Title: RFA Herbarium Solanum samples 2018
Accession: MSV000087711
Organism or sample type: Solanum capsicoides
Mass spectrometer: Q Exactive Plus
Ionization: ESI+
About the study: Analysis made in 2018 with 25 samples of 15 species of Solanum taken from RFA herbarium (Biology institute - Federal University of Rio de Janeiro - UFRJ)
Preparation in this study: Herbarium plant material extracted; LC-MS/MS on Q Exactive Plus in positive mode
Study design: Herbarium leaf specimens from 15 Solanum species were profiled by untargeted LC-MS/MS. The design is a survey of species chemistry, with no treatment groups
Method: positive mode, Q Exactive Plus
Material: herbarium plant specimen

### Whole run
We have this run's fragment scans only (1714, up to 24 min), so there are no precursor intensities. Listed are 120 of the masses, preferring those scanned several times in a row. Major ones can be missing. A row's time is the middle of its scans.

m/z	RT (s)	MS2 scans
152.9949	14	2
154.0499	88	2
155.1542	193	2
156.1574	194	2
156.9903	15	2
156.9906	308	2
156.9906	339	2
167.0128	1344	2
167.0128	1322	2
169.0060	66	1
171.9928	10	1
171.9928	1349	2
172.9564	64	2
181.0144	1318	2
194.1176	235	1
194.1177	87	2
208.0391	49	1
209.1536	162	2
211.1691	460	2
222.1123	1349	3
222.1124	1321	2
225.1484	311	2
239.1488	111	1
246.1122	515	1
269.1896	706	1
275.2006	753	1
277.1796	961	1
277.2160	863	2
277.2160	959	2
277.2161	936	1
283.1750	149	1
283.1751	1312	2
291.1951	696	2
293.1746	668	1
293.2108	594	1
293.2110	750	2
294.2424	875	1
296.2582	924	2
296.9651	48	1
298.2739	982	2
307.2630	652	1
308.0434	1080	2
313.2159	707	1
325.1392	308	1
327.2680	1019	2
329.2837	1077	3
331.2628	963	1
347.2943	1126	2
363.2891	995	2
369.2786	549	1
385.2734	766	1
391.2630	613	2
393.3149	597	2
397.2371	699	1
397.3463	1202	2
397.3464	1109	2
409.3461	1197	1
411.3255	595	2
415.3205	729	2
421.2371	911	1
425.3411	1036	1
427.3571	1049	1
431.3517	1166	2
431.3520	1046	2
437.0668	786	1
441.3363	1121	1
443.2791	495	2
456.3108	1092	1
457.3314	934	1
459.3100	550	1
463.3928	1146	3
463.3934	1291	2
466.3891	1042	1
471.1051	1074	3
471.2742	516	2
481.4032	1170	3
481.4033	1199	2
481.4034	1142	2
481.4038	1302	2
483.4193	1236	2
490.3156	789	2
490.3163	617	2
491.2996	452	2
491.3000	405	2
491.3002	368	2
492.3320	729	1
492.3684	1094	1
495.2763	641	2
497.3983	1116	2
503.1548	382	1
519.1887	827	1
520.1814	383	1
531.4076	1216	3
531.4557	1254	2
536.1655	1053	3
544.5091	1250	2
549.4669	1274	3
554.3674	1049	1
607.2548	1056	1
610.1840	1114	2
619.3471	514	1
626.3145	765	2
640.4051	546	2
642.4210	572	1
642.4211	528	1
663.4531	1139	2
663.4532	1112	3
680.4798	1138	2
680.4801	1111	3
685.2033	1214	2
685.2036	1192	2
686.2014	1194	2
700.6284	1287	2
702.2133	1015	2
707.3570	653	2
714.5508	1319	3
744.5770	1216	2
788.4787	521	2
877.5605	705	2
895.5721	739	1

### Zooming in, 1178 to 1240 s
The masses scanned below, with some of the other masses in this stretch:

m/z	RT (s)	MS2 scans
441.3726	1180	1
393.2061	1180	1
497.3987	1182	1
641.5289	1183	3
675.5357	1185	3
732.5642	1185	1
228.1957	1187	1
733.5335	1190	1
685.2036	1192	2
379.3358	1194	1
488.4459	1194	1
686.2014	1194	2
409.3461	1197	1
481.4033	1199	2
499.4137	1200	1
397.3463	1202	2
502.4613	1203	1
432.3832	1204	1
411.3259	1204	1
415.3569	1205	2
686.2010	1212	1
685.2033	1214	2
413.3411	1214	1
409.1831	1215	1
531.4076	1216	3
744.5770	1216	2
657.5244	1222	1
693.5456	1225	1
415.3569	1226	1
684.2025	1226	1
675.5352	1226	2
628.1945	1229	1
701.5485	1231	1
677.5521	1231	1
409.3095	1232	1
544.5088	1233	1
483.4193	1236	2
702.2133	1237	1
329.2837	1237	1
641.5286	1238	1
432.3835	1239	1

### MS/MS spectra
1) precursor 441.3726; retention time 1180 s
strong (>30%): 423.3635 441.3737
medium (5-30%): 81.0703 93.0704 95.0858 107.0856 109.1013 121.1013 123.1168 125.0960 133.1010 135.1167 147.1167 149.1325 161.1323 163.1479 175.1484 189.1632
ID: Ion C30H49O2+, likely [M+H]+ of C30H48O2; structure open. Confidence 0.82. Likely class: Prenol lipids.
Fragment ions:
441.3737 = precursor
189.1632 = C14H21+
175.1484 = C13H19+
163.1479 = C12H19+
161.1323 = C12H17+
149.1325 = C11H17+
147.1167 = C11H15+
135.1167 = C10H15+
133.1010 = C10H13+
125.0960 = C8H13O+
123.1168 = C9H15+
109.1013 = C8H13+
107.0856 = C8H11+
95.0858 = C7H11+
93.0704 = C7H9+
81.0703 = C6H9+
Candidates for C30H48O2 [M+H]+, with the chance of each:
allobetulone, CC1(C)CCC23CCC4(C)C(CCC5C6(C)CCC(=O)C(C)(C)C6CCC54C)C2C1OC3 0.08
Canophyllal, CC1C(=O)CCC2C1(C)CCC1C2(C)CCC2(C)C3CC(C)(C)CCC3(C=O)CCC12C 0.06
not listed 0.86

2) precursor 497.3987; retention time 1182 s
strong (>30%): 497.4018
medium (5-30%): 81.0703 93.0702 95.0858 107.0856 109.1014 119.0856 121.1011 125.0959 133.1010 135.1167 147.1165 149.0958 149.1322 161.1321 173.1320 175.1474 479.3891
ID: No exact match. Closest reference: 22-Hydoxy-2-hopen-1-one, CC(C)(O)C1CCC2(C)C1CCC1(C)C2CCC2C3(C)C(=O)C=CC(C)(C)C3CCC21C ([M+H]+ 441.3727), shifted by +56.0262 (+C3H4O). (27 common, 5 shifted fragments) That gives C33H52O3 ([M+H]+). The link is tentative.
Fragment ions:
497.4018 = precursor
479.3891 = C33H51O2+ (H2O lost)
175.1474 = C13H19+
173.1320 = C13H17+
161.1321 = C12H17+
149.1322 = C11H17+
149.0958 = C10H13O+
147.1165 = C11H15+
135.1167 = C10H15+
133.1010 = C10H13+
125.0959 = C8H13O+
119.0856 = C9H11+
109.1014 = C8H13+
107.0856 = C8H11+
95.0858 = C7H11+
93.0702 = C7H9+
81.0703 = C6H9+

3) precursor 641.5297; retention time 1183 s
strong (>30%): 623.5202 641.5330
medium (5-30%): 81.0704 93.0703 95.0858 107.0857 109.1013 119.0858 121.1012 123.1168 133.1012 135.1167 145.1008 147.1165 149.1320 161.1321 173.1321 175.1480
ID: Precursor ion composition C45H69O2+; no structure assigned.
Fragment ions:
641.5330 = precursor
623.5202 = C45H67O+ (H2O lost)
175.1480 = C13H19+
173.1321 = C13H17+
161.1321 = C12H17+
149.1320 = C11H17+
147.1165 = C11H15+
145.1008 = C11H13+
135.1167 = C10H15+
133.1012 = C10H13+
123.1168 = C9H15+
119.0858 = C9H11+
109.1013 = C8H13+
107.0857 = C8H11+
95.0858 = C7H11+
93.0703 = C7H9+
81.0704 = C6H9+

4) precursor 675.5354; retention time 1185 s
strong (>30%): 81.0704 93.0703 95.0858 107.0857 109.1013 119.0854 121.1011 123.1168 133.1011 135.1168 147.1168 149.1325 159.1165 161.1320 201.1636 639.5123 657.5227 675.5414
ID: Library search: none. Formula candidates: C45H71O4+ 0.71. The first would be C45H70O4 as [M+H]+. Assuming C45H71O4+: peaks explained: 657.5227 C45H69O3+, 639.5123 C45H67O2+, 201.1636 C15H21+, 161.1320 C12H17+, 159.1165 C12H15+, 149.1325 C11H17+, 147.1168 C11H15+, 135.1168 C10H15+, 133.1011 C10H13+, 123.1168 C9H15+, 119.0854 C9H11+, 109.1013 C8H13+, 107.0857 C8H11+, 95.0858 C7H11+, 93.0703 C7H9+, 81.0704 C6H9+.

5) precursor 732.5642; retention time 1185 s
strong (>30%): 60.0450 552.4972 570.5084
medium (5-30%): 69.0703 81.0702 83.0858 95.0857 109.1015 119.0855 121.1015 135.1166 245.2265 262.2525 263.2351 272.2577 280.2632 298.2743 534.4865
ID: Ion C40H78NO10+, likely [M+H]+ of C40H77NO10; structure open. Confidence 0.97.
Fragment ions:
570.5084 = C34H68NO5+
552.4972 = C34H66NO4+
534.4865 = C34H64NO3+
298.2743 = C18H36NO2+
280.2632 = C18H34NO+
272.2577 = C16H34NO2+
262.2525 = C18H32N+
245.2265 = C18H29+
135.1166 = C10H15+
119.0855 = C9H11+
109.1015 = C8H13+
95.0857 = C7H11+
83.0858 = C6H11+
81.0702 = C6H9+
69.0703 = C5H9+
60.0450 = C2H6NO+

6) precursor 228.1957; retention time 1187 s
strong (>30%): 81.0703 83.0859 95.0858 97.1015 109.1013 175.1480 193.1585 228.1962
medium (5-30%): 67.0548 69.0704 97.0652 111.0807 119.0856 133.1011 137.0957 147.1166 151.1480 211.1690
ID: Ion formula C13H26NO2+; adduct and structure open. Confidence 1.00.
Fragment ions:
228.1962 = precursor
211.1690 = C13H23O2+ (NH3 lost)
193.1585 = C13H21O+ (H2O + NH3 lost)
175.1480 = C13H19+ (2 H2O + NH3 lost)
151.1480 = C11H19+ (C2H7NO2 lost)
147.1166 = C11H15+
133.1011 = C10H13+
119.0856 = C9H11+
111.0807 = C7H11O+
109.1013 = C8H13+
97.1015 = C7H13+
97.0652 = C6H9O+
95.0858 = C7H11+
83.0859 = C6H11+
81.0703 = C6H9+
69.0704 = C5H9+
67.0548 = C5H7+

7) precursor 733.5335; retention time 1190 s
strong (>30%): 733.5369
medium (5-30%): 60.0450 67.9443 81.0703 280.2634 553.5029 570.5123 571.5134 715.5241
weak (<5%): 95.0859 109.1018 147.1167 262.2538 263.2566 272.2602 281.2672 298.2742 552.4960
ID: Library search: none. No formula scored well. Losses from the precursor: H2O to 715.5241. Small ions: 147.1167 C11H15+, 95.0859 C7H11+, 81.0703 C6H9+.

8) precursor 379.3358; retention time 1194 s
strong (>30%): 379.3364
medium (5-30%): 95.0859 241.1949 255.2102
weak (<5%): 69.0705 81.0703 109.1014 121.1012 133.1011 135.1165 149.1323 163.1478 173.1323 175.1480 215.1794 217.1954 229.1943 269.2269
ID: Ion formula C28H43+; adduct and structure open. Confidence 0.93.
Fragment ions:
379.3364 = precursor
269.2269 = C20H29+
255.2102 = C19H27+
241.1949 = C18H25+
229.1943 = C17H25+
217.1954 = C16H25+
215.1794 = C16H23+
175.1480 = C13H19+
173.1323 = C13H17+
163.1478 = C12H19+
149.1323 = C11H17+
135.1165 = C10H15+
133.1011 = C10H13+
109.1014 = C8H13+
95.0859 = C7H11+
81.0703 = C6H9+
69.0705 = C5H9+

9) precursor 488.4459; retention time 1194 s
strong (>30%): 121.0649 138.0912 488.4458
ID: Putatively N-Tetracosanoyltyramine (C32H57NO2, [M+H]+): CCCCCCCCCCCCCCCCCCCCCCCC(=O)NCCc1ccc(O)cc1 Chain, branch and double-bond positions are not determined.
Fragment ions:
488.4458 = precursor
138.0912 = C8H12NO+
121.0649 = C8H9O+

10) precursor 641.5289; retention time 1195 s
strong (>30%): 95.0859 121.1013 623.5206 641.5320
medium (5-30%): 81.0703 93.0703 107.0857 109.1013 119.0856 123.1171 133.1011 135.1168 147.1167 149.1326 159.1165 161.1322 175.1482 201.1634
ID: Formula only (level 4): ion C45H69O2+; adduct uncertain.
Fragment ions:
641.5320 = precursor
623.5206 = C45H67O+ (H2O lost)
201.1634 = C15H21+
175.1482 = C13H19+
161.1322 = C12H17+
159.1165 = C12H15+
149.1326 = C11H17+
147.1167 = C11H15+
135.1168 = C10H15+
133.1011 = C10H13+
123.1171 = C9H15+
119.0856 = C9H11+
109.1013 = C8H13+
107.0857 = C8H11+
95.0859 = C7H11+
93.0703 = C7H9+
81.0703 = C6H9+

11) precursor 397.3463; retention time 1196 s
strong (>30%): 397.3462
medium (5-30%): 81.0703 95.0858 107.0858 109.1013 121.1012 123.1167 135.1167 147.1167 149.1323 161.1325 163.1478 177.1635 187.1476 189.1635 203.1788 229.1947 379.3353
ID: Ion formula C28H45O+; adduct and structure open. Confidence 1.00. Likely class: Steroids and steroid derivatives.
Fragment ions:
397.3462 = precursor
379.3353 = C28H43+ (H2O lost)
229.1947 = C17H25+
203.1788 = C15H23+
189.1635 = C14H21+
187.1476 = C14H19+
177.1635 = C13H21+
163.1478 = C12H19+
161.1325 = C12H17+
149.1323 = C11H17+
147.1167 = C11H15+
135.1167 = C10H15+
123.1167 = C9H15+
109.1013 = C8H13+
107.0858 = C8H11+
95.0858 = C7H11+
81.0703 = C6H9+

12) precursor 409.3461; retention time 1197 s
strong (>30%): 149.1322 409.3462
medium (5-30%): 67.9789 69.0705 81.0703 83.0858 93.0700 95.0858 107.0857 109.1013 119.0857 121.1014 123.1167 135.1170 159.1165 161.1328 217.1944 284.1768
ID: Ion formula C29H45O+; adduct and structure open. Confidence 1.00.
Fragment ions:
409.3462 = precursor
217.1944 = C16H25+
161.1328 = C12H17+
159.1165 = C12H15+
149.1322 = C11H17+
135.1170 = C10H15+
123.1167 = C9H15+
119.0857 = C9H11+
109.1013 = C8H13+
107.0857 = C8H11+
95.0858 = C7H11+
93.0700 = C7H9+
83.0858 = C6H11+
81.0703 = C6H9+
69.0705 = C5H9+

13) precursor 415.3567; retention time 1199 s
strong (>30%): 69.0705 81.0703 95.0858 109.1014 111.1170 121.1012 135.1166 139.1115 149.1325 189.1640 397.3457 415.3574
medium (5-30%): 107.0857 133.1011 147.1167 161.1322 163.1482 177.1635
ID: Ion formula C28H47O2+; adduct and structure open. Confidence 1.00.
Fragment ions:
415.3574 = precursor
397.3457 = C28H45O+ (H2O lost)
189.1640 = C14H21+
177.1635 = C13H21+
163.1482 = C12H19+
161.1322 = C12H17+
149.1325 = C11H17+
147.1167 = C11H15+
139.1115 = C9H15O+
135.1166 = C10H15+
133.1011 = C10H13+
111.1170 = C8H15+
109.1014 = C8H13+
107.0857 = C8H11+
95.0858 = C7H11+
81.0703 = C6H9+
69.0705 = C5H9+

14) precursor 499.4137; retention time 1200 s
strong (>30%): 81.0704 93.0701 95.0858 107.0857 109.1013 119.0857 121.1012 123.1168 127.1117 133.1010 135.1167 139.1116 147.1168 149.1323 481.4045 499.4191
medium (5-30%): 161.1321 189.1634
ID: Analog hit: Panaxadiol | CC1(C)CCCC(C)(C2CCC3(C)C2C(O)CC2C4(C)CCC(O)C(C)(C)C4CCC23C)O1 | [M+H-H2O]+ | delta +56.0262 | +C3H4O. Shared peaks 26, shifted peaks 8. That gives C33H55O3+. The scaffold is a hypothesis.
Fragment ions:
499.4191 = precursor
481.4045 = C33H53O2+ (H2O lost)
189.1634 = C14H21+
161.1321 = C12H17+
149.1323 = C11H17+
147.1168 = C11H15+
139.1116 = C9H15O+
135.1167 = C10H15+
133.1010 = C10H13+
127.1117 = C8H15O+
123.1168 = C9H15+
119.0857 = C9H11+
109.1013 = C8H13+
107.0857 = C8H11+
95.0858 = C7H11+
93.0701 = C7H9+
81.0704 = C6H9+

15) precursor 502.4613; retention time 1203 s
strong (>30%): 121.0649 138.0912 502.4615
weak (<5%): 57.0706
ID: C33H59NO2, seen as [M+H]+. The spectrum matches N-[2-(4-hydroxyphenyl)ethyl]pentacosanamide, CCCCCCCCCCCCCCCCCCCCCCCCC(=O)NCCc1ccc(O)cc1 (MSI level 2). Chain, branch and double-bond positions are not determined.
Fragment ions:
502.4615 = precursor
138.0912 = C8H12NO+
121.0649 = C8H9O+
57.0706 = C4H9+

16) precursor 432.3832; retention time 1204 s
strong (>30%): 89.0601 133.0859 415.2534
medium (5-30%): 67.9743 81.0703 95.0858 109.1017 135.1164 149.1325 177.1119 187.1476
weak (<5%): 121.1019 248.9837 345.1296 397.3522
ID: Ion formula probably C28H50NO2+. This spectrum alone may not be enough to confirm it. Some main peaks are unassigned, so the spectrum may be mixed.

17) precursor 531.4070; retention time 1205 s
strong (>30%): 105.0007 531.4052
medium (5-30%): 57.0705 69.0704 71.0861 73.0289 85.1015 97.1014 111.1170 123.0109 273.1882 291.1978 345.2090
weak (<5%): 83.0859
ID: C30H58O5S, [M+H]+: C(CCCCCOC(=O)CCSCCC(=O)OCCCCCCCCCCCC)C(O)CCCCC or an isomer (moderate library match). Chain, branch and double-bond positions are not determined.
Fragment ions:
531.4052 = precursor
345.2090 = C18H33O4S+
273.1882 = C15H29O2S+
123.0109 = C3H7O3S+
111.1170 = C8H15+
105.0007 = C3H5O2S+
97.1014 = C7H13+
85.1015 = C6H13+
83.0859 = C6H11+
73.0289 = C3H5O2+
71.0861 = C5H11+

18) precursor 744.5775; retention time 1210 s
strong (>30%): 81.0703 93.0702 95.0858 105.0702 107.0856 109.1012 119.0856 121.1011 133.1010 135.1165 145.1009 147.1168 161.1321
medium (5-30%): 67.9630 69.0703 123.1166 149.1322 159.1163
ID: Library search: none. Formula candidates: C45H78NO7+ 0.70. Assuming C45H78NO7+: fragments: 161.1321 C12H17+, 159.1163 C12H15+, 149.1322 C11H17+, 147.1168 C11H15+, 145.1009 C11H13+, 135.1165 C10H15+, 133.1010 C10H13+, 123.1166 C9H15+, 119.0856 C9H11+, 109.1012 C8H13+, 107.0856 C8H11+, 105.0702 C8H9+, 95.0858 C7H11+, 93.0702 C7H9+, 81.0703 C6H9+, 69.0703 C5H9+.

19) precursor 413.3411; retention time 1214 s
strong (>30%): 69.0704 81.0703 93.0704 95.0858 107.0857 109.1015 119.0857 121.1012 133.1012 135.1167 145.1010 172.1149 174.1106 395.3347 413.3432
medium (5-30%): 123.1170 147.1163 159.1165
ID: Ion formula probably C28H45O2+. Confidence 0.76.
Fragment ions:
413.3432 = precursor
159.1165 = C12H15+
147.1163 = C11H15+
145.1010 = C11H13+
135.1167 = C10H15+
133.1012 = C10H13+
123.1170 = C9H15+
119.0857 = C9H11+
109.1015 = C8H13+
107.0857 = C8H11+
95.0858 = C7H11+
93.0704 = C7H9+
81.0703 = C6H9+
69.0704 = C5H9+

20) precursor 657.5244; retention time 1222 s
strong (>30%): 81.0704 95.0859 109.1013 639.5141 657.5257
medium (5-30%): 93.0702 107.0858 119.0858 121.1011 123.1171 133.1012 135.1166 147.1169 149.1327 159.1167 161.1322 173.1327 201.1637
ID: Level 4: C45H69O3+.
Fragment ions:
657.5257 = precursor
639.5141 = C45H67O2+ (H2O lost)
201.1637 = C15H21+
173.1327 = C13H17+
161.1322 = C12H17+
159.1167 = C12H15+
149.1327 = C11H17+
147.1169 = C11H15+
135.1166 = C10H15+
133.1012 = C10H13+
123.1171 = C9H15+
119.0858 = C9H11+
109.1013 = C8H13+
107.0858 = C8H11+
95.0859 = C7H11+
93.0702 = C7H9+
81.0704 = C6H9+

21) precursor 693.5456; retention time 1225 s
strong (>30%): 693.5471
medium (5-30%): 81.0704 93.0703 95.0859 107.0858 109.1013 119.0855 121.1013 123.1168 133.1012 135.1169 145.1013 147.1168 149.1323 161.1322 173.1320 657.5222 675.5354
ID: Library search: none. Formula candidates: C45H73O5+ 0.89. The first would be C45H72O5 as [M+H]+. Assuming C45H73O5+: assigned ions: 675.5354 C45H71O4+, 657.5222 C45H69O3+, 173.1320 C13H17+, 161.1322 C12H17+, 149.1323 C11H17+, 147.1168 C11H15+, 145.1013 C11H13+, 135.1169 C10H15+, 133.1012 C10H13+, 123.1168 C9H15+, 119.0855 C9H11+, 109.1013 C8H13+, 107.0858 C8H11+, 95.0859 C7H11+, 93.0703 C7H9+, 81.0704 C6H9+. Losses from the precursor: H2O to 675.5354.

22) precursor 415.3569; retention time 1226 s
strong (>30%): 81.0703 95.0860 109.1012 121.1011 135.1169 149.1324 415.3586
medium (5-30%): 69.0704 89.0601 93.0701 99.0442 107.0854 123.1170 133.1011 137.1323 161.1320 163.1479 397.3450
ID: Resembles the [M+H-H2O]+ spectrum of 24(S)-hydroxycholesterol (CC(C)C(O)CCC(C)C1CCC2C3CC=C4CC(O)CCC4(C)C3CCC12C, m/z 385.3465); the precursor differs by +CH2O. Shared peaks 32, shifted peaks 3. That gives C28H47O2+. Treat the relationship as a lead only.
Fragment ions:
415.3586 = precursor
163.1479 = C12H19+
161.1320 = C12H17+
149.1324 = C11H17+
137.1323 = C10H17+
135.1169 = C10H15+
133.1011 = C10H13+
123.1170 = C9H15+
109.1012 = C8H13+
107.0854 = C8H11+
95.0860 = C7H11+
93.0701 = C7H9+
81.0703 = C6H9+
69.0704 = C5H9+

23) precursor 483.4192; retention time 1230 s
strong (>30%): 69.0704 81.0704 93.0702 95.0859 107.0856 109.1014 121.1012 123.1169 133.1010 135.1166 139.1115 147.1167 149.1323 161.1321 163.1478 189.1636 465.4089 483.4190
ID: Ion formula C33H55O2+; adduct and structure open. Confidence 0.97.
Fragment ions:
483.4190 = precursor
465.4089 = C33H53O+ (H2O lost)
189.1636 = C14H21+
163.1478 = C12H19+
161.1321 = C12H17+
149.1323 = C11H17+
147.1167 = C11H15+
139.1115 = C9H15O+
135.1166 = C10H15+
133.1010 = C10H13+
123.1169 = C9H15+
109.1014 = C8H13+
107.0856 = C8H11+
95.0859 = C7H11+
93.0702 = C7H9+
81.0704 = C6H9+
69.0704 = C5H9+

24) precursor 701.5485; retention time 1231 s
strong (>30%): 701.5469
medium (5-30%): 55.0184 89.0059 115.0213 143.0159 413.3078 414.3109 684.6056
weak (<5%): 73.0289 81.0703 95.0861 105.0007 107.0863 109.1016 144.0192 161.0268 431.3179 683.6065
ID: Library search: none. No formula scored well. Small ions: 109.1016 C8H13+, 81.0703 C6H9+, 73.0289 C3H5O2+.

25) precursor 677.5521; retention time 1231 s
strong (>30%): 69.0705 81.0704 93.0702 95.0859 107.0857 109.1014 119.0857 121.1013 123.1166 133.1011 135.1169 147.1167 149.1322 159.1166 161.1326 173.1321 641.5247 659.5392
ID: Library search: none. Formula candidates: C45H73O4+ 0.43. Small ions: 173.1321 C13H17+, 161.1326 C12H17+, 159.1166 C12H15+, 149.1322 C11H17+, 147.1167 C11H15+, 135.1169 C10H15+, 133.1011 C10H13+, 123.1166 C9H15+, 119.0857 C9H11+, 109.1014 C8H13+, 107.0857 C8H11+, 95.0859 C7H11+, 93.0702 C7H9+, 81.0704 C6H9+.

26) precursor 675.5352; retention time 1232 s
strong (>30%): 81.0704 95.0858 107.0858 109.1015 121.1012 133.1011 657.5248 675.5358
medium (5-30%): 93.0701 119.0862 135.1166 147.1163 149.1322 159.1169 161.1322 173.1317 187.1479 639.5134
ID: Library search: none. Formula candidates: C45H71O4+ 0.76. The first would be C45H70O4 as [M+H]+. Assuming C45H71O4+: fragments: 657.5248 C45H69O3+, 639.5134 C45H67O2+, 187.1479 C14H19+, 173.1317 C13H17+, 161.1322 C12H17+, 159.1169 C12H15+, 149.1322 C11H17+, 147.1163 C11H15+, 135.1166 C10H15+, 133.1011 C10H13+, 119.0862 C9H11+, 109.1015 C8H13+, 107.0858 C8H11+, 95.0858 C7H11+, 93.0701 C7H9+, 81.0704 C6H9+. Losses from the precursor: H2O to 657.5248, 2 H2O to 639.5134.

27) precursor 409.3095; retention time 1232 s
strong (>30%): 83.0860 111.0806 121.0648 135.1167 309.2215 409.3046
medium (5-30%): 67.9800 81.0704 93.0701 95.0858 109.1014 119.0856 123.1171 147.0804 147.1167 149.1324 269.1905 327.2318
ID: Ion formula probably C28H41O2+. Confidence 0.80.
Fragment ions:
327.2318 = C22H31O2+ (C6H10 lost)
309.2215 = C22H29O+
269.1905 = C19H25O+
149.1324 = C11H17+
147.1167 = C11H15+
147.0804 = C10H11O+
135.1167 = C10H15+
123.1171 = C9H15+
121.0648 = C8H9O+
119.0856 = C9H11+
111.0806 = C7H11O+
109.1014 = C8H13+
95.0858 = C7H11+
93.0701 = C7H9+
83.0860 = C6H11+
81.0704 = C6H9+
Candidates for C28H40O2 [M+H]+, with the chance of each:
CC(C)=C(C)CC(O)C(C)C1CCC2C3C=CC4=CC(=O)C=CC4(C)C3CCC12C 0.14
not listed 0.86

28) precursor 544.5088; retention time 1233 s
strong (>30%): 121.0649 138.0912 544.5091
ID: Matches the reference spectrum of n-(4-Hydroxyphenethyl)octacosanamide. Formula C36H65NO2, ion [M+H]+, structure CCCCCCCCCCCCCCCCCCCCCCCCCCCC(=O)NCCc1ccc(O)cc1. Chain isomers are possible.
Fragment ions:
544.5091 = precursor
138.0912 = C8H12NO+
121.0649 = C8H9O+

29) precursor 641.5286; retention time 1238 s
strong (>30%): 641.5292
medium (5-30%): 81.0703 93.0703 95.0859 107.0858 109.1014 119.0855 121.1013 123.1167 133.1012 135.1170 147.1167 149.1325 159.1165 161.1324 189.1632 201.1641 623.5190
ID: The ion is best explained as C45H69O2+.
Fragment ions:
641.5292 = precursor
623.5190 = C45H67O+ (H2O lost)
201.1641 = C15H21+
189.1632 = C14H21+
161.1324 = C12H17+
159.1165 = C12H15+
149.1325 = C11H17+
147.1167 = C11H15+
135.1170 = C10H15+
133.1012 = C10H13+
123.1167 = C9H15+
119.0855 = C9H11+
109.1014 = C8H13+
107.0858 = C8H11+
95.0859 = C7H11+
93.0703 = C7H9+
81.0703 = C6H9+

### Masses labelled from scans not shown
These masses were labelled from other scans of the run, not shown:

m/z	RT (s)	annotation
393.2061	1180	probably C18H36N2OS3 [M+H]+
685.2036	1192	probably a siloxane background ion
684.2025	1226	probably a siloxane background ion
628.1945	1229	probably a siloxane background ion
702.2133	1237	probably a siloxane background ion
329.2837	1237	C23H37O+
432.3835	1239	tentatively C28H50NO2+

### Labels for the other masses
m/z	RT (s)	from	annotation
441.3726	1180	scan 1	probably C30H48O2 [M+H]+
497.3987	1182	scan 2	probably C33H52O3 [M+H]+
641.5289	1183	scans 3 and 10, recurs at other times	C45H69O2+ (perhaps background, or a peak's tail)
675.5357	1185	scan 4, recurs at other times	no label (perhaps background, or a peak's tail)
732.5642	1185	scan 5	probably C40H77NO10 [M+H]+
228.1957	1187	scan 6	C13H26NO2+
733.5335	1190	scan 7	no label
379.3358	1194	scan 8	C28H43+
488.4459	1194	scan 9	putatively N-Tetracosanoyltyramine or an isomer, C32H57NO2 [M+H]+
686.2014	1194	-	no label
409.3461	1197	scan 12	C29H45O+
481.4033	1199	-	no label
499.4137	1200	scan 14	C33H55O3+
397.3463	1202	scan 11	C28H45O+
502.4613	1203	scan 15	putatively N-[2-(4-hydroxyphenyl)ethyl]pentacosanamide or an isomer, C33H59NO2 [M+H]+
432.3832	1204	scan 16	tentatively C28H50NO2+ (the spectrum may be mixed)
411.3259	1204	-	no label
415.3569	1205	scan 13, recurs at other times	C28H47O2+ (perhaps background, or a peak's tail)
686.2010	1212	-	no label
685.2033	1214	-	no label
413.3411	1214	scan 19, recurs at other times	tentatively C28H45O2+ (perhaps background, or a peak's tail)
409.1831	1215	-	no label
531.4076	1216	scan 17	tentatively CCCCCCCCCCCCOC(=O)CCSCCC(=O)OCCCCCCC(O)CCCCC or an isomer, C30H58O5S [M+H]+, usually a lab contaminant
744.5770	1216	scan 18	no label
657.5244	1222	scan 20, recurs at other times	C45H69O3+ (perhaps background, or a peak's tail)
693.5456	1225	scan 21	no label
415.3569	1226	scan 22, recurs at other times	C28H47O2+ (perhaps background, or a peak's tail)
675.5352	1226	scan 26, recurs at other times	no label (perhaps background, or a peak's tail)
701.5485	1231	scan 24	no label
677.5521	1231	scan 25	no label
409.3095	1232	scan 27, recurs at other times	tentatively C28H41O2+ (perhaps background, or a peak's tail)
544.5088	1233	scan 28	putatively n-(4-Hydroxyphenethyl)octacosanamide or an isomer, C36H65NO2 [M+H]+
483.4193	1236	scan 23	C33H55O2+
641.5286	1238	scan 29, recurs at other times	C45H69O2+ (perhaps background, or a peak's tail)